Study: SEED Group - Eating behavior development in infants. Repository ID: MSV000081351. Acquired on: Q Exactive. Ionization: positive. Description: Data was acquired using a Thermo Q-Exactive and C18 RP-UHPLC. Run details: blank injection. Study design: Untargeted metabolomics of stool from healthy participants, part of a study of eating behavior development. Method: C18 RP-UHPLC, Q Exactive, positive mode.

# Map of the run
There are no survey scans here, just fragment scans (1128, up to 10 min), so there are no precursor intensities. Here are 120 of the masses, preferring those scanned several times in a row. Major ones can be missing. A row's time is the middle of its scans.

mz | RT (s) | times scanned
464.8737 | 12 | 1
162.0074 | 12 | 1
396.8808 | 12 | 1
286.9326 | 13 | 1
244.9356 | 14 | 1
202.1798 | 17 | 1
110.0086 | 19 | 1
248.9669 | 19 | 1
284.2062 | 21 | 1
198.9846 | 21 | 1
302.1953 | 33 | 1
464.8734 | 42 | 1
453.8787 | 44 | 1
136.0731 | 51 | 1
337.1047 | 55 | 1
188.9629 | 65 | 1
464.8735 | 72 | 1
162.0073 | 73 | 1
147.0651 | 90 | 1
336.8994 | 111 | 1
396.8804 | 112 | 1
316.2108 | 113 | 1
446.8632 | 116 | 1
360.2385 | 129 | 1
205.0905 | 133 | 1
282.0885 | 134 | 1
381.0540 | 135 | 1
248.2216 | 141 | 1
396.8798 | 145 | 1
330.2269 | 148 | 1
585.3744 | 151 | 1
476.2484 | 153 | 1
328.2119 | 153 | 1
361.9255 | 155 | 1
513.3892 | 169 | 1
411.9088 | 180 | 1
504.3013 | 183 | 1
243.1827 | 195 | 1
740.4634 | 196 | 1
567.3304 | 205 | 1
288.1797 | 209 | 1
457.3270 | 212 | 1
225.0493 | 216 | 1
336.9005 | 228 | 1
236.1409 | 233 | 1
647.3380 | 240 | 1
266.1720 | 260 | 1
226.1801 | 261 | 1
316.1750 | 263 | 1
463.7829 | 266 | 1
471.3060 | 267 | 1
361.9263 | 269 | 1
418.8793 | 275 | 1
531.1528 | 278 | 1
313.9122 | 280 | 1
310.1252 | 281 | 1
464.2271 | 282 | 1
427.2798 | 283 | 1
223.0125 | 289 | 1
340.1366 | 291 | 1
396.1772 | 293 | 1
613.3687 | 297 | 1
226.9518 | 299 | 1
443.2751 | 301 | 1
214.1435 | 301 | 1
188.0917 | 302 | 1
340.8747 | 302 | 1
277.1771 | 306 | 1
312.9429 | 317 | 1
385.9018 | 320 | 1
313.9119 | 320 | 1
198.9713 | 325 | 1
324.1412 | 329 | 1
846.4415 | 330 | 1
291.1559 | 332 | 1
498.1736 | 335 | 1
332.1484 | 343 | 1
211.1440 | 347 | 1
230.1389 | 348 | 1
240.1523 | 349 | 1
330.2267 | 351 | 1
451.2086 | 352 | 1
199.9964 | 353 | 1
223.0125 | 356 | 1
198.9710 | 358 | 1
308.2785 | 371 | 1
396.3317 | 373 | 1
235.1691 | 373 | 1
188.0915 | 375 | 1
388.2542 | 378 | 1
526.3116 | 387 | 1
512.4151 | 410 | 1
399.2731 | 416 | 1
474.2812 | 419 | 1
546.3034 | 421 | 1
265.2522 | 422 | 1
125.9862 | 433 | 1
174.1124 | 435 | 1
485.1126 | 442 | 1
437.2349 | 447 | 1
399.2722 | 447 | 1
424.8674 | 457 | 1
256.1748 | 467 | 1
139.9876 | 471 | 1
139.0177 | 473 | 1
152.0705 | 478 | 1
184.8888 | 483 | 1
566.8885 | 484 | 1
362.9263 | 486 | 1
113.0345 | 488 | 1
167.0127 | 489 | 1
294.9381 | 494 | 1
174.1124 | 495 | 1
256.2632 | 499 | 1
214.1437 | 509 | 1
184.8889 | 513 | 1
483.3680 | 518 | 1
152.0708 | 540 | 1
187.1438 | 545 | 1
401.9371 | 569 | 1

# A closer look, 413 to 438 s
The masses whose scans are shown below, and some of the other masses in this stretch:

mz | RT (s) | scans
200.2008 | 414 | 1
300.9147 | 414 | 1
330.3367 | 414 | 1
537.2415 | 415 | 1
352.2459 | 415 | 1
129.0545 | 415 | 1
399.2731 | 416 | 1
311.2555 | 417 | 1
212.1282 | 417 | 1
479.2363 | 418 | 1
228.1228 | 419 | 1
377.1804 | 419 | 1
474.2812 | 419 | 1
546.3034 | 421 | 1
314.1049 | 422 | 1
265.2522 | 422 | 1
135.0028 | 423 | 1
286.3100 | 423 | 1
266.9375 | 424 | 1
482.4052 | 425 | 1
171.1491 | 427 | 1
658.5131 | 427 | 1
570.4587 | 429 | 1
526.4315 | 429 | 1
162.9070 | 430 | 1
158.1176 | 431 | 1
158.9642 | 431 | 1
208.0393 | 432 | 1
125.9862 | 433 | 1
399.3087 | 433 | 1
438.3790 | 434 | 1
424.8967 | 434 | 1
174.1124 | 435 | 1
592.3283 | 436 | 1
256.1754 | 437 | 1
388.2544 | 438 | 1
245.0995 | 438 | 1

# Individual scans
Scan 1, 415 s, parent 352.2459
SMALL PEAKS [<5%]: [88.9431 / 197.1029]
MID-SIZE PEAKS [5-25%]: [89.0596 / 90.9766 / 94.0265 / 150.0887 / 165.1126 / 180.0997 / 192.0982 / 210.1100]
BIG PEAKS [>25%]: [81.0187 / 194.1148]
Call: Ion C18H35NNaO4+, likely [M+Na]+ of C18H35NO4; structure open.
Candidates for C18H35NO4 [M+Na]+, with the chance of each:
  CCCCCCCCC1OOC(CCCCCCCC(N)=O)O1 (in silico), p=0.19
  none of these, p=0.81
Assigned peaks:
  m/z 94.0265 C3H5NNaO+
  m/z 150.0887 C7H13NNaO+
  m/z 165.1126 C7H17O4+ loss of C11H18NNa
  m/z 180.0997 C8H15NNaO2+ loss of C10H20O2
  m/z 194.1148 C9H17NNaO2+ loss of C9H18O2
  m/z 210.1100 C9H17NNaO3+ loss of C9H18O

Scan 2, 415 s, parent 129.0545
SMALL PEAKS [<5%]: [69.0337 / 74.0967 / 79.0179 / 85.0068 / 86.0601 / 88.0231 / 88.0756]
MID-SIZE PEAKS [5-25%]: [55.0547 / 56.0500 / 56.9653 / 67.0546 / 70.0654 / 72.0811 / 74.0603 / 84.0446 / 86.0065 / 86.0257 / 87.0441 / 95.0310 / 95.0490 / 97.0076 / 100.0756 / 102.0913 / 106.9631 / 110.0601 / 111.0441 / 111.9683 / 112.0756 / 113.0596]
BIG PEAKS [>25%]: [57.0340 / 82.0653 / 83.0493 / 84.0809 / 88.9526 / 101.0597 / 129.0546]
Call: Mass differences fit H2O to 111.0441, CO to 101.0597, CH2O2 to 83.0493, C2H2O3 to 55.0547. By mass alone: 113.0596 C6H9O2+, 111.0441 C6H7O2+, 101.0597 C5H9O2+, 95.0490 C6H7O+, 87.0441 C4H7O2+, 84.0446 C4H6NO+, 83.0493 C5H7O+, 67.0546 C5H7+, 57.0340 C3H5O+, 56.0500 C3H6N+, 55.0547 C4H7+.

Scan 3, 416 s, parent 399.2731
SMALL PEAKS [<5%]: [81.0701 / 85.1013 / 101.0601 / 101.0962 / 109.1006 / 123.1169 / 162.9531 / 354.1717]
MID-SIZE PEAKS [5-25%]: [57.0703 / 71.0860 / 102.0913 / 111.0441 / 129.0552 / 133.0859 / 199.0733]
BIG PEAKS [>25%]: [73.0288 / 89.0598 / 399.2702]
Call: Best ion formula, uncertain: C20H40NaO6+. This scan alone may not settle the call.
Assigned peaks:
  m/z 57.0703 C4H9+
  m/z 71.0860 C5H11+
  m/z 73.0288 C3H5O2+
  m/z 81.0701 C6H9+
  m/z 85.1013 C6H13+
  m/z 89.0598 C4H9O2+
  m/z 101.0601 C5H9O2+
  m/z 101.0962 C6H13O+
  m/z 109.1006 C8H13+
  m/z 111.0441 C6H7O2+
  m/z 123.1169 C9H15+
  m/z 129.0552 C6H9O3+
  m/z 133.0859 C6H13O3+
  m/z 399.2702 precursor

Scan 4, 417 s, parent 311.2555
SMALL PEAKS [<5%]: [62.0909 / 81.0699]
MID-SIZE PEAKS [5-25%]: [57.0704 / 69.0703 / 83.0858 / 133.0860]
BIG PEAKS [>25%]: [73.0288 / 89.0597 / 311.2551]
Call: Best ion formula, uncertain: C17H36NaO3+.
Assigned peaks:
  m/z 57.0704 C4H9+
  m/z 69.0703 C5H9+
  m/z 73.0288 C3H5O2+
  m/z 81.0699 C6H9+
  m/z 83.0858 C6H11+
  m/z 311.2551 precursor

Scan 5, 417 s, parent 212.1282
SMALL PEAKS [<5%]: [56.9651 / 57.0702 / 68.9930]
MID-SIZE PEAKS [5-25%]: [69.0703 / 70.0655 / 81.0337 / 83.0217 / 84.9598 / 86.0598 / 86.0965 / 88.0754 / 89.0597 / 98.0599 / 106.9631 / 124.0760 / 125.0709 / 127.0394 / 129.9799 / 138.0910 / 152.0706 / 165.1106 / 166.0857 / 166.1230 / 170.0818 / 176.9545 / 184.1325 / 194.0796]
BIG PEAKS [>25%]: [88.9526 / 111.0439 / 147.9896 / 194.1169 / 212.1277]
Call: Best ion formula, uncertain: C11H18NO3+.

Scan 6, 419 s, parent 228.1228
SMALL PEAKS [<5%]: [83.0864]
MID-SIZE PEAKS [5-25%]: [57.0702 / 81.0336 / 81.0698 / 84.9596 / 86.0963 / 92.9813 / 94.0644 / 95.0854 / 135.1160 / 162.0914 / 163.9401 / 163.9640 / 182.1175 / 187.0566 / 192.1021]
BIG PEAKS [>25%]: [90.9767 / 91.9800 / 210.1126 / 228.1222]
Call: Best ion formula, uncertain: C11H18NO4+.

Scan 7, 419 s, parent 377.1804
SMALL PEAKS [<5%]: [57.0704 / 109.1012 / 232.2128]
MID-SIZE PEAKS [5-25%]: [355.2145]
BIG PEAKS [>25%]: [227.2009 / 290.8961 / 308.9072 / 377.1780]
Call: Ranked ion formulas (unconfirmed): C17H29O9+ 0.27.

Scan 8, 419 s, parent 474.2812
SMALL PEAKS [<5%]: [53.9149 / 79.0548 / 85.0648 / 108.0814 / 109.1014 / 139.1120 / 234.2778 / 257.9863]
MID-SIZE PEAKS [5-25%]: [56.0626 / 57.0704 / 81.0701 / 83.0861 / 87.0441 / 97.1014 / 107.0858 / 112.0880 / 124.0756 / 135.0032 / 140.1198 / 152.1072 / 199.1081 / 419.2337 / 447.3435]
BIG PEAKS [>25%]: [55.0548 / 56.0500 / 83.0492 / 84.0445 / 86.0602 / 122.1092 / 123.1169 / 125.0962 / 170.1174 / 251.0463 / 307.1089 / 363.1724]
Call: Ion C22H40N3O8+, likely [M+NH4]+ of C22H36N2O8; structure open. Another ion of the same compound would help confirm this.
Assigned peaks:
  m/z 55.0548 C4H7+
  m/z 56.0500 C3H6N+
  m/z 57.0704 C4H9+
  m/z 81.0701 C6H9+
  m/z 83.0492 C5H7O+
  m/z 83.0861 C6H11+
  m/z 84.0445 C4H6NO+
  m/z 86.0602 C4H8NO+
  m/z 87.0441 C4H7O2+
  m/z 97.1014 C7H13+
  m/z 107.0858 C8H11+
  m/z 109.1014 C8H13+
  m/z 123.1169 C9H15+
  m/z 124.0756 C7H10NO+
  m/z 125.0962 C8H13O+
  m/z 135.0032 C2H3N2O5+
  m/z 152.1072 C9H14NO+
  m/z 170.1174 C9H16NO2+
  m/z 199.1081 C9H15N2O3+

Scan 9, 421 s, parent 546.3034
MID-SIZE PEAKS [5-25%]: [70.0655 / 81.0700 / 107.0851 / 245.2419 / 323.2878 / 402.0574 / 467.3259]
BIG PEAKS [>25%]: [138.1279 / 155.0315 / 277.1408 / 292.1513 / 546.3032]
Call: Best ion formula, uncertain: C28H45NNaO8+. Another ion of the same compound would help confirm this.
Assigned peaks:
  m/z 70.0655 C4H8N+
  m/z 81.0700 C6H9+
  m/z 107.0851 C8H11+
  m/z 138.1279 C9H16N+
  m/z 155.0315 C5H8NaO4+
  m/z 277.1408 C14H22NaO4+
  m/z 292.1513 C14H23NNaO4+
  m/z 546.3032 precursor

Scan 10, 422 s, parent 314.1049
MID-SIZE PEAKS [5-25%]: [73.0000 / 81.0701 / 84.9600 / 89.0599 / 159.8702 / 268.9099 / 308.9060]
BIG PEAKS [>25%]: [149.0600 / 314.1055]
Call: By mass alone: 89.0599 C4H9O2+, 81.0701 C6H9+.

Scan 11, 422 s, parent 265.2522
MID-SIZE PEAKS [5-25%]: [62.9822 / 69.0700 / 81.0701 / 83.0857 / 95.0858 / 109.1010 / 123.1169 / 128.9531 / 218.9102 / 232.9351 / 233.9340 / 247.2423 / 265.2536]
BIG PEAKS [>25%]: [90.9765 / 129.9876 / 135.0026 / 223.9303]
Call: The ion is C18H33O+. This scan alone may not settle the call. Much of the strong signal is not assigned to this ion.

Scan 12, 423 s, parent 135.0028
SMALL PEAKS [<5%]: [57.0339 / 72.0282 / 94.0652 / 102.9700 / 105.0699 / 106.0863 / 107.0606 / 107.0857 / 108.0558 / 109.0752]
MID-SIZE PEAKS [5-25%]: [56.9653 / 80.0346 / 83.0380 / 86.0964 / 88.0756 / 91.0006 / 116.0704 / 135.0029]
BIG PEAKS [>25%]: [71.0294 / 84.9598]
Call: Unassigned.

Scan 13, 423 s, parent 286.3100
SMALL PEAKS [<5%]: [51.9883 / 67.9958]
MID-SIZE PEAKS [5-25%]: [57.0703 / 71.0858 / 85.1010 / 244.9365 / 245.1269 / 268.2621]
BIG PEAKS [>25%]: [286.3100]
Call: Best ion formula, uncertain: C18H40NO+.
Assigned peaks:
  m/z 57.0703 C4H9+
  m/z 71.0858 C5H11+
  m/z 85.1010 C6H13+
  m/z 286.3100 precursor

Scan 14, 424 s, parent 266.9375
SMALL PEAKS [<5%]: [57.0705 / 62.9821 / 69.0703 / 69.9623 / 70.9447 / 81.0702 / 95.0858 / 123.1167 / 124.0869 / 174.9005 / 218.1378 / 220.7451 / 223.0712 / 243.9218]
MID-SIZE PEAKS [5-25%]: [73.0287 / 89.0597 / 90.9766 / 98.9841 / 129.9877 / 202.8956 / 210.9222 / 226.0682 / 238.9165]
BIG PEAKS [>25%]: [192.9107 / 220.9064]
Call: Likely inorganic or metal-containing ion.

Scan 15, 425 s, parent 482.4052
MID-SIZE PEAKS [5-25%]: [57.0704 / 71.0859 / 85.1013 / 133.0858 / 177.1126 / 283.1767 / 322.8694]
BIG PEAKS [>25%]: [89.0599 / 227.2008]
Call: [M+NH4]+ of C25H52O7; a weak lead is CCCCCCCCCCCCCOCCOCCOCCOCCOCCOCCO or something close to it. Class: Organooxygen compounds.
Candidates for C25H52O7 [M+NH4]+, with the chance of each:
  CCCCCCCCCCCCCOCCOCCOCCOCCOCCOCCO, p=0.44
  CC(C)CCCCCCCCCCOCCOCCOCCOCCOCCOCCO, p=0.04
  none of these, p=0.52
Assigned peaks:
  m/z 57.0704 C4H9+
  m/z 71.0859 C5H11+
  m/z 85.1013 C6H13+
  m/z 227.2008 C14H27O2+

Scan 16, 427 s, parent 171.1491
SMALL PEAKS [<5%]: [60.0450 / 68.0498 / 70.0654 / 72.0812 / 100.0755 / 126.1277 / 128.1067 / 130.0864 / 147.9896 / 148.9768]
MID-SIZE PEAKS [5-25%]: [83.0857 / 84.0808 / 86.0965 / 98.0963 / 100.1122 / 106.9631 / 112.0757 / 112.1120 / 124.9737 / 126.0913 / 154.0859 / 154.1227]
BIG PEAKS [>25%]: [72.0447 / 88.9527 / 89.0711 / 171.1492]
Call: Best ion formula, uncertain: C9H19N2O+.
Assigned peaks:
  m/z 70.0654 C4H8N+ loss of C5H11NO
  m/z 72.0447 C3H6NO+ loss of C6H13N
  m/z 83.0857 C6H11+ loss of C3H8N2O
  m/z 84.0808 C5H10N+ loss of C4H9NO
  m/z 86.0965 C5H12N+ loss of C4H7NO
  m/z 89.0711 C3H9N2O+ loss of C6H10
  m/z 98.0963 C6H12N+ loss of C3H7NO
  m/z 100.0755 C5H10NO+ loss of C4H9N
  m/z 100.1122 C6H14N+ loss of C3H5NO
  m/z 112.0757 C6H10NO+ loss of C3H9N
  m/z 112.1120 C7H14N+ loss of C2H5NO
  m/z 126.0913 C7H12NO+ loss of C2H7N
  m/z 128.1067 C7H14NO+ loss of C2H5N
  m/z 154.1227 C9H16NO+ loss of NH3
  m/z 171.1492 precursor

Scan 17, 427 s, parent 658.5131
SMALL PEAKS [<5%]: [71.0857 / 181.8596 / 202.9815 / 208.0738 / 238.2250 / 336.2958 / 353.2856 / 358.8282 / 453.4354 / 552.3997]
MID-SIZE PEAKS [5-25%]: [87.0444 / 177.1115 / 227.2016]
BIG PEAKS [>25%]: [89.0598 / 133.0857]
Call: Ion C33H72NO11+, likely [M+NH4]+ of C33H68O11; structure open.
Candidates for C33H68O11 [M+NH4]+, with the chance of each:
  C13-Alcohol-10-ethoxylate, CCCCCCCCCCCCCOCCOCCOCCOCCOCCOCCOCCOCCOCCOCCO, p=0.22
  CCCCCCCCCCCC(C)OCCOCCOCCOCCOCCOCCOCCOCCOCCOCCO, p=0.20
  CC(C)CCCCCCCCCCOCCOCCOCCOCCOCCOCCOCCOCCOCCOCCO, p=0.05
  none of these, p=0.53
Assigned peaks:
  m/z 71.0857 C5H11+
  m/z 87.0444 C4H7O2+
  m/z 89.0598 C4H9O2+
  m/z 133.0857 C6H13O3+
  m/z 177.1115 C8H17O4+
  m/z 227.2016 C14H27O2+

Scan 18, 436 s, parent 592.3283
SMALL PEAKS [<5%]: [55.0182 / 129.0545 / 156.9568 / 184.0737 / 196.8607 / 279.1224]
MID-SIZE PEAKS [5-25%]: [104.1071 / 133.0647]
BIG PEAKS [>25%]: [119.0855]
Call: By mass alone: 119.0855 C9H11+, 104.1071 C5H14NO+. Ranked ion formulas (unconfirmed): C30H51NNaO7S+ 0.17; C32H50NO7S+ 0.12; C35H46NO7+ 0.09.

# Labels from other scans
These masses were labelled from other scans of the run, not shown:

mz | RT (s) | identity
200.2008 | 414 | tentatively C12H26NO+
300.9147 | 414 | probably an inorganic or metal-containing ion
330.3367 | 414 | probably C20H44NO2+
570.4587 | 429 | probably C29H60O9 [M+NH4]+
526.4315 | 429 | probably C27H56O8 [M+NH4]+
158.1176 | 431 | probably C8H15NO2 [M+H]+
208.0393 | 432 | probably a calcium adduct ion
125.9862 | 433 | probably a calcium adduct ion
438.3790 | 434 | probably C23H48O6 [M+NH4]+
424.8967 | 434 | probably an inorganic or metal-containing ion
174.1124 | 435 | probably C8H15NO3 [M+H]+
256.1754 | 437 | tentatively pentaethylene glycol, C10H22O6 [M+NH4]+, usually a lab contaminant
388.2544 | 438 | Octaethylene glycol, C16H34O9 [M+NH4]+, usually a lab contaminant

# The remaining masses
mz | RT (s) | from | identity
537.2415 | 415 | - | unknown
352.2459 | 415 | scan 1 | probably C18H35NO4 [M+Na]+
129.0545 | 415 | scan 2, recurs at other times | unknown (perhaps background, or a peak's tail)
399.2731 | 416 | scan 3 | tentatively C20H40NaO6+
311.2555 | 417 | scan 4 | tentatively C17H36NaO3+
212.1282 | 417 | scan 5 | tentatively C11H18NO3+
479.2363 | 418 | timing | probably [M+Na]+ of the molecule that gives 474.2812 (C22H36N2O8)
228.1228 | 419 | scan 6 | tentatively C11H18NO4+
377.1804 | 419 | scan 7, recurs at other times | unknown (perhaps background, or a peak's tail)
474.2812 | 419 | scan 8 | probably C22H36N2O8 [M+NH4]+
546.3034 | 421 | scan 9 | tentatively C28H45NNaO8+
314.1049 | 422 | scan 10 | unknown
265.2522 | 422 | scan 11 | probably C18H33O+ (the spectrum may be mixed)
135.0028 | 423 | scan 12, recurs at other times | unknown (perhaps background, or a peak's tail)
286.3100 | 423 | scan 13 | tentatively C18H40NO+
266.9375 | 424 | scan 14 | probably an inorganic or metal-containing ion
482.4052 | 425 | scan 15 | tentatively CCCCCCCCCCCCCOCCOCCOCCOCCOCCOCCO or an isomer, C25H52O7 [M+NH4]+, usually a lab contaminant
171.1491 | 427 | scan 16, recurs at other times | tentatively C9H19N2O+ (perhaps background, or a peak's tail)
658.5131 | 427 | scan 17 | probably C33H68O11 [M+NH4]+
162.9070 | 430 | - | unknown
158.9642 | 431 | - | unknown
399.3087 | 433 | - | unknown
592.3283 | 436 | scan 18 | unknown
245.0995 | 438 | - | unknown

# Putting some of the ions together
- At 419 s, 2 masses probably come from one molecule, C22H36N2O8: 474.2812 [M+NH4]+ and 479.2363 [M+Na]+.